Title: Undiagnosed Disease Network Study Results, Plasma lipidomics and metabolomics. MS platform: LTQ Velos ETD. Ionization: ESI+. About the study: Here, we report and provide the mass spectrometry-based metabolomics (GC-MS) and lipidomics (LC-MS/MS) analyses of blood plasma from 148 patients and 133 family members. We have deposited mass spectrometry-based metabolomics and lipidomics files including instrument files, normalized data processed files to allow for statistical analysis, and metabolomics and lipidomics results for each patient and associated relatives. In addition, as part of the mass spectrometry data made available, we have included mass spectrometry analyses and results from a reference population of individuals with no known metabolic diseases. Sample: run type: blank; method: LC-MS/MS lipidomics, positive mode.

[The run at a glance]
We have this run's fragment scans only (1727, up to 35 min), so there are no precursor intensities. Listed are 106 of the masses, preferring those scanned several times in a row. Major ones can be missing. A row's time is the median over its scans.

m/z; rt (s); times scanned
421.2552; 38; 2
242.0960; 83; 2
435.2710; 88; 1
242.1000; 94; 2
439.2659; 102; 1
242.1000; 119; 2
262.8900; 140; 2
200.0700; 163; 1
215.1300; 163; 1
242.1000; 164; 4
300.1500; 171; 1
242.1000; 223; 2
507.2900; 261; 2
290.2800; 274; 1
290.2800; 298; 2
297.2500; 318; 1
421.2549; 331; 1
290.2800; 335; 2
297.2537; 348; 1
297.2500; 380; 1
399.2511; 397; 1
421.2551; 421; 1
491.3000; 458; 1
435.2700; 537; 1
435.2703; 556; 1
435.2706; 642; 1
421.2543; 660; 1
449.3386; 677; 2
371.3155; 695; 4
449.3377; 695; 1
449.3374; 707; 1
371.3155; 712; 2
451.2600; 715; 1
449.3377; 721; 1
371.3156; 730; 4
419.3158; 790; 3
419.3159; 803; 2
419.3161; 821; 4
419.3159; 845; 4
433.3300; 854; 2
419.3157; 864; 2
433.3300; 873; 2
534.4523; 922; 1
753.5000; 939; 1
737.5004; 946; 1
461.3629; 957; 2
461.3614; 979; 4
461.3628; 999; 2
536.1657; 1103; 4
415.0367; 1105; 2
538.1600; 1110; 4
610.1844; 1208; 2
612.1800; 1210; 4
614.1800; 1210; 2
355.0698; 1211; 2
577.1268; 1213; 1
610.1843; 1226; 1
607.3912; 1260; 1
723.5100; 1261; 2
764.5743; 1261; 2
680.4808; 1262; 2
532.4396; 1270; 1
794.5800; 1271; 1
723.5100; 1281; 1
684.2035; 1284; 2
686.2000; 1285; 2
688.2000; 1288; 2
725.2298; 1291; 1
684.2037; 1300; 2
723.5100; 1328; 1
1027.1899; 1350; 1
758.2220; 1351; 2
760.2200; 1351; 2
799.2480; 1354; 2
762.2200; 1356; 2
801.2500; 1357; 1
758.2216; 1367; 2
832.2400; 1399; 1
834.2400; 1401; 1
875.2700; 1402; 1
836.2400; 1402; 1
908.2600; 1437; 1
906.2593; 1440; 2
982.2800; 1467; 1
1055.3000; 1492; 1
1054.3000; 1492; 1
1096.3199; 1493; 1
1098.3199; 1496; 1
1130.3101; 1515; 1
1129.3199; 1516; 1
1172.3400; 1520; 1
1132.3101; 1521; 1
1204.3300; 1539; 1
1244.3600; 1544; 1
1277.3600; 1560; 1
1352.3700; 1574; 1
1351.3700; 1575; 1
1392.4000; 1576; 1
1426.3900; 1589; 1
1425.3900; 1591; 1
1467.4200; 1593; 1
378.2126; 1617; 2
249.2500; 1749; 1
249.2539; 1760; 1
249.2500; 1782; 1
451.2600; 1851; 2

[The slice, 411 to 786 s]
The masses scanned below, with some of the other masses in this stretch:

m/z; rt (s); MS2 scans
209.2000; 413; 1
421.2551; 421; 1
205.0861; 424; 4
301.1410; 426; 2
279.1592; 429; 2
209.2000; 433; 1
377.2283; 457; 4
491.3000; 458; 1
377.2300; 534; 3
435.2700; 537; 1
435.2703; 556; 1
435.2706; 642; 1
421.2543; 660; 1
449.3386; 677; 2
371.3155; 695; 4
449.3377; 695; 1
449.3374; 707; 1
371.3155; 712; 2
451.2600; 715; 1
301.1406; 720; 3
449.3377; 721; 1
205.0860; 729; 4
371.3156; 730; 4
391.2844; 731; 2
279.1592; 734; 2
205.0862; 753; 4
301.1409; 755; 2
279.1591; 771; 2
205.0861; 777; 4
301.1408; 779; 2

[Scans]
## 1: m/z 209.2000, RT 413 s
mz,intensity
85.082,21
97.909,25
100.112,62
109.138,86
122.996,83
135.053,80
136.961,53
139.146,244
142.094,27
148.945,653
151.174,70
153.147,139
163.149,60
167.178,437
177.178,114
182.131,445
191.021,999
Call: Likely siloxane background ion. A better scan would help confirm this. (p = 0.91)

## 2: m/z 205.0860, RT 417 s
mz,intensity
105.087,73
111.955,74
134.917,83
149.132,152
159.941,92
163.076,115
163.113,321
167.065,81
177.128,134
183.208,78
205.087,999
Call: The ion is C12H13O3+. A better scan would help confirm this.

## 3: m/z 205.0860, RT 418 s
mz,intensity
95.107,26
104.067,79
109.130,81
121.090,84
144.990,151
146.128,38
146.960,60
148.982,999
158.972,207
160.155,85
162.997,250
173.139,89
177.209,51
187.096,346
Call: Ion formula probably C12H13O3+. A better scan would help confirm this. Much of the strong signal is not assigned to this ion.

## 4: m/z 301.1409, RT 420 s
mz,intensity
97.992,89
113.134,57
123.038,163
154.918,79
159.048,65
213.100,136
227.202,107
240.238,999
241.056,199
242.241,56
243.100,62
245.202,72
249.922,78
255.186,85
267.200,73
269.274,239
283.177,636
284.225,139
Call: The ion is C16H22NaO4+. This ion alone may not settle the call. Much of the strong signal is not assigned to this ion.

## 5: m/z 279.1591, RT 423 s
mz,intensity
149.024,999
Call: C16H23O4+; most likely C16H22O4 as [M+H]+. No structure assigned. A better scan would help confirm this. (p = 0.77).
Ranked candidates for C16H22O4 [M+H]+: 27% Dibutyl phthalate, CCCCOC(=O)c1ccccc1C(=O)OCCCC; 6% Diisobutyl phthalate, CC(C)COC(=O)c1ccccc1C(=O)OCC(C)C; 5% Octyl hydrogen phthalate, CCCCCCCCOC(=O)c1ccccc1C(=O)O; 62% not listed
Peaks: 149.024 C8H5O3+

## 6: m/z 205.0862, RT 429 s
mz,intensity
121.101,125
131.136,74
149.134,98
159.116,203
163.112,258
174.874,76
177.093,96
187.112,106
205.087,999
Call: Ion formula probably C12H13O3+. A better scan would help confirm this.

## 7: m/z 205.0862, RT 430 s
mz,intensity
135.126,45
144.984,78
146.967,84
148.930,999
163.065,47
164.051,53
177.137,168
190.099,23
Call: Ion formula probably C12H13O3+. A better scan would help confirm this. Much of the strong signal is not assigned to this ion.

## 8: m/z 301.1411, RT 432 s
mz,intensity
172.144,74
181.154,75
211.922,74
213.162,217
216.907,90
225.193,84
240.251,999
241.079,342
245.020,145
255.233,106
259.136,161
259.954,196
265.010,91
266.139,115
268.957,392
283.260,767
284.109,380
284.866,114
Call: Ion formula probably C16H22NaO4+. This ion alone may not settle the call. Much of the strong signal is not assigned to this ion.

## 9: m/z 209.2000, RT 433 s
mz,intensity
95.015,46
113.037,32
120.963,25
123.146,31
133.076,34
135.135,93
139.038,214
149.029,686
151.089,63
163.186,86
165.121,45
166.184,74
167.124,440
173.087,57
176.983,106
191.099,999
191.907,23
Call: Likely siloxane background ion. A better scan would help confirm this. (p = 0.90)

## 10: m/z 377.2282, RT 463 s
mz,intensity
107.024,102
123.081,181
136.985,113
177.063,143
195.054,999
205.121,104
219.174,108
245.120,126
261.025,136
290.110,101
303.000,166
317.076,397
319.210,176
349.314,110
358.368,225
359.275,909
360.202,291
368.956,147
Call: Mass differences fit NH3 to 360.202. Formula: undetermined. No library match.

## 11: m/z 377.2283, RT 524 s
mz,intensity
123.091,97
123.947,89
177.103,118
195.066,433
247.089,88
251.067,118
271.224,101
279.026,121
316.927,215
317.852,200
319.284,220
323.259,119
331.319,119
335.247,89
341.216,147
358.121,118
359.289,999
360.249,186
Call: Low-mass fragments fit 123.091 C7H11N2+. Formula: undetermined. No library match.

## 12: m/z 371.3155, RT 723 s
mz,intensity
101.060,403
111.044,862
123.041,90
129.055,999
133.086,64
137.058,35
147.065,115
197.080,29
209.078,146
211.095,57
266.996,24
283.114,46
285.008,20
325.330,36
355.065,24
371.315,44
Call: [M+H]+ of C22H42O4; best candidate, uncertain: Di(2-ethylhexyl) adipate, CCCCC(CC)COC(=O)CCCCC(=O)OCC(CC)CCCC. (p = 0.66).
Ranked candidates for C22H42O4 [M+H]+: 66% Di(2-ethylhexyl) adipate, CCCCC(CC)COC(=O)CCCCC(=O)OCC(CC)CCCC; 11% Dioctyl adipate, CCCCCCCCOC(=O)CCCCC(=O)OCCCCCCCC; 23% not listed
Peaks: 101.060 C5H9O2+; 111.044 C6H7O2+; 129.055 C6H9O3+; 147.065 C6H11O4+; 371.315 C22H43O4+ precursor

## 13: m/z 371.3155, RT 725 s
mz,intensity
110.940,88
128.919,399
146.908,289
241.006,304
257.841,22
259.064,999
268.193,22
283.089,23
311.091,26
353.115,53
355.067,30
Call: The ion is C22H43O4+. A better scan would help confirm this. Much of the strong signal is not assigned to this ion.

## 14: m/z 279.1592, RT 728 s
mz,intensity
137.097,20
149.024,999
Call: Tentatively Dibutyl phthalate, CCCCOC(=O)c1ccccc1C(=O)OCCCC or a related isomer (C16H22O4, [M+H]+). (p = 0.52).
Peaks: 149.024 C8H5O3+

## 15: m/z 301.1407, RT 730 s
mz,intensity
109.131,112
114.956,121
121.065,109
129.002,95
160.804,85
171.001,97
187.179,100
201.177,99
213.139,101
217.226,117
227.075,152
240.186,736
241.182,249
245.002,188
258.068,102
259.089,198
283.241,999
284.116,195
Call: Ion formula probably C16H22NaO4+. A better scan would help confirm this. Much of the strong signal is not assigned to this ion.

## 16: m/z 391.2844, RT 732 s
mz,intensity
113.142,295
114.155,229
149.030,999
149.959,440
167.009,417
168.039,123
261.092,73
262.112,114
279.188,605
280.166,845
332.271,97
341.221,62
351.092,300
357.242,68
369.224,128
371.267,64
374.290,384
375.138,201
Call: Ion formula probably C24H39O4+. A better scan would help confirm this. Much of the strong signal is not assigned to this ion.

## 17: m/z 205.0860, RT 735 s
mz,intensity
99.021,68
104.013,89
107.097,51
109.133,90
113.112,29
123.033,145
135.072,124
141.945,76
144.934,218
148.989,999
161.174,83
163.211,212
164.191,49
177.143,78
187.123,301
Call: Ion formula probably C12H13O3+. A better scan would help confirm this. Much of the strong signal is not assigned to this ion.

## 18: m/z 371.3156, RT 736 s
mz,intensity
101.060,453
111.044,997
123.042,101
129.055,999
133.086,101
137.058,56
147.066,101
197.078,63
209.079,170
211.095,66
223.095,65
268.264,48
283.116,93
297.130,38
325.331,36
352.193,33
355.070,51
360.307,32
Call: [M+H]+ of C22H42O4; best candidate, uncertain: Di(2-ethylhexyl) adipate, CCCCC(CC)COC(=O)CCCCC(=O)OCC(CC)CCCC. (p = 0.66).
Ranked candidates for C22H42O4 [M+H]+: 66% Di(2-ethylhexyl) adipate, CCCCC(CC)COC(=O)CCCCC(=O)OCC(CC)CCCC; 11% Dioctyl adipate, CCCCCCCCOC(=O)CCCCC(=O)OCCCCCCCC; 23% not listed
Peaks: 101.060 C5H9O2+; 111.044 C6H7O2+; 129.055 C6H9O3+; 147.066 C6H11O4+

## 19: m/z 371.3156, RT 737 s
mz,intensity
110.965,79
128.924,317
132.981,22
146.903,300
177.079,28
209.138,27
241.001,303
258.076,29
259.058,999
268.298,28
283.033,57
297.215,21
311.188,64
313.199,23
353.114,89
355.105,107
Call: The ion is C22H43O4+. A better scan would help confirm this. Much of the strong signal is not assigned to this ion.

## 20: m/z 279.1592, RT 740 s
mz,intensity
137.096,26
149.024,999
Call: Tentatively Dibutyl phthalate, CCCCOC(=O)c1ccccc1C(=O)OCCCC or a related isomer (C16H22O4, [M+H]+). (p = 0.51). Class: Benzene and substituted derivatives.
Peaks: 149.024 C8H5O3+

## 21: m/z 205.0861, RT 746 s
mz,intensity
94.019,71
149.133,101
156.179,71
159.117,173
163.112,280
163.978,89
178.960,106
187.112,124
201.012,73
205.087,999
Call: Ion formula probably C12H13O3+. A better scan would help confirm this.

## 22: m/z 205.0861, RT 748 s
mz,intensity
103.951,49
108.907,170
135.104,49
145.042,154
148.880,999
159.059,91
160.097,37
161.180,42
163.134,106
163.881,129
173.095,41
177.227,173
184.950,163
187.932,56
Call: Ion formula probably C12H13O3+. A better scan would help confirm this. Much of the strong signal is not assigned to this ion.

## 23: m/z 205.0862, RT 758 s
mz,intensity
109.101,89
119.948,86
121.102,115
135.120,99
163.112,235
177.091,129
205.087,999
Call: Ion formula probably C12H13O3+. A better scan would help confirm this.

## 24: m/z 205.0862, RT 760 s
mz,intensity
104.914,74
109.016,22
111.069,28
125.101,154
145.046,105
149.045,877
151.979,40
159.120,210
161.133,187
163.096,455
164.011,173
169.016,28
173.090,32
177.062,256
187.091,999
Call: Ion formula probably C12H13O3+. A better scan would help confirm this. Much of the strong signal is not assigned to this ion.

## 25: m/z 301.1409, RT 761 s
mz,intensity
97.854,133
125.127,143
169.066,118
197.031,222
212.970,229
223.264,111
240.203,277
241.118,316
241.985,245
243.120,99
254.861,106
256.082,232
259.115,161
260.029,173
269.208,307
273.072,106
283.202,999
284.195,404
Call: Ion formula probably C16H22NaO4+. A better scan would help confirm this. Much of the strong signal is not assigned to this ion.

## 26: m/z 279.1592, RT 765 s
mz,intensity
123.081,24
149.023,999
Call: C16H23O4+; most likely C16H22O4 as [M+H]+. No structure assigned. (p = 0.88). Class: Benzene and substituted derivatives.
Ranked candidates for C16H22O4 [M+H]+: 26% Dibutyl phthalate, CCCCOC(=O)c1ccccc1C(=O)OCCCC; 7% Octyl hydrogen phthalate, CCCCCCCCOC(=O)c1ccccc1C(=O)O; 5% Diisobutyl phthalate, CC(C)COC(=O)c1ccccc1C(=O)OCC(C)C; 62% not listed
Peaks: 149.023 C8H5O3+

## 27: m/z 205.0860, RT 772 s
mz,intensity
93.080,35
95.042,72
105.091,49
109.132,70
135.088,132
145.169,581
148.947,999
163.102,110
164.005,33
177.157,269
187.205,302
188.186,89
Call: Ion formula probably C12H13O3+. A better scan would help confirm this. Much of the strong signal is not assigned to this ion.

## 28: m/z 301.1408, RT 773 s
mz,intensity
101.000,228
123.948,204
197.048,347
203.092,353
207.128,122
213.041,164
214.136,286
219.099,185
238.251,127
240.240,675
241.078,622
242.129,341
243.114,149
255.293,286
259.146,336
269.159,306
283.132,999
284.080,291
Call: Ion formula probably C16H22NaO4+. Much of the strong signal is not assigned to this ion.

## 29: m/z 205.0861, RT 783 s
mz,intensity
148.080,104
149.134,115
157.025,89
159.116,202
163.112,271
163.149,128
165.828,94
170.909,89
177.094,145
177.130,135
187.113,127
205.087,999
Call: Ion formula probably C12H13O3+. A better scan would help confirm this.

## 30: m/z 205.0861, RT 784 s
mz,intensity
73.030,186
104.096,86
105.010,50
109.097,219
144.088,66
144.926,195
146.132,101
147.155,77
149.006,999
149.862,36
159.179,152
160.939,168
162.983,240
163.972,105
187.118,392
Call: Ion formula probably C12H13O3+. A better scan would help confirm this. Much of the strong signal is not assigned to this ion.

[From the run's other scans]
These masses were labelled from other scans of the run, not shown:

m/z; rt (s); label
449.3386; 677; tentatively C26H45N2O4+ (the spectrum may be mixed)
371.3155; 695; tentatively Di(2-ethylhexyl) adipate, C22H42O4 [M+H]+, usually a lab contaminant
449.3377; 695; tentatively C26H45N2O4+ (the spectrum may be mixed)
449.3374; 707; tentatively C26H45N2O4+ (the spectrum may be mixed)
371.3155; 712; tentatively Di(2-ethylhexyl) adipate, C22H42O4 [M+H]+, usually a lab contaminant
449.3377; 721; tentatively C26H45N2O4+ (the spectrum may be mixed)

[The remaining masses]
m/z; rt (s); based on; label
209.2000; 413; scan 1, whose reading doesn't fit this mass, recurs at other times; no label (perhaps background, or a peak's tail)
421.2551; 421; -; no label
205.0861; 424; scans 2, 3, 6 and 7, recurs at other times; probably C12H13O3+ (perhaps background, or a peak's tail)
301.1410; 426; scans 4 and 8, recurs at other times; probably C16H22NaO4+ (the spectrum may be mixed) (perhaps background, or a peak's tail)
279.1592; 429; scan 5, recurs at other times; probably C16H22O4 [M+H]+ (perhaps background, or a peak's tail)
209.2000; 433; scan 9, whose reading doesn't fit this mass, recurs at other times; no label (perhaps background, or a peak's tail)
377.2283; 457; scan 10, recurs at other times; no label (perhaps background, or a peak's tail)
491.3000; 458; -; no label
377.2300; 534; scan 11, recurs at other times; no label (perhaps background, or a peak's tail)
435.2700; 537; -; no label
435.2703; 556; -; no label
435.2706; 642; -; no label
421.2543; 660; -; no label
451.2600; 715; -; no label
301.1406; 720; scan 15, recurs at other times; tentatively C16H22NaO4+ (the spectrum may be mixed) (perhaps background, or a peak's tail)
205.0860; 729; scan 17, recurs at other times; tentatively C12H13O3+ (the spectrum may be mixed) (perhaps background, or a peak's tail)
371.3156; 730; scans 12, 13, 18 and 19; tentatively Di(2-ethylhexyl) adipate, C22H42O4 [M+H]+, usually a lab contaminant
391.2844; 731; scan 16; tentatively C24H39O4+ (the spectrum may be mixed)
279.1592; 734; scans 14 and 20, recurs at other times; tentatively Dibutyl phthalate or an isomer, C16H22O4 [M+H]+, usually a lab contaminant (perhaps background, or a peak's tail)
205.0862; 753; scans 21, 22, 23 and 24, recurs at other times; tentatively C12H13O3+ (perhaps background, or a peak's tail)
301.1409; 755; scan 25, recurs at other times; tentatively C16H22NaO4+ (the spectrum may be mixed) (perhaps background, or a peak's tail)
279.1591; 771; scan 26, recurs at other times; probably C16H22O4 [M+H]+ (perhaps background, or a peak's tail)
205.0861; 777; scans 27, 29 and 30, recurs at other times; tentatively C12H13O3+ (the spectrum may be mixed) (perhaps background, or a peak's tail)
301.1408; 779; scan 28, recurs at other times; tentatively C16H22NaO4+ (the spectrum may be mixed) (perhaps background, or a peak's tail)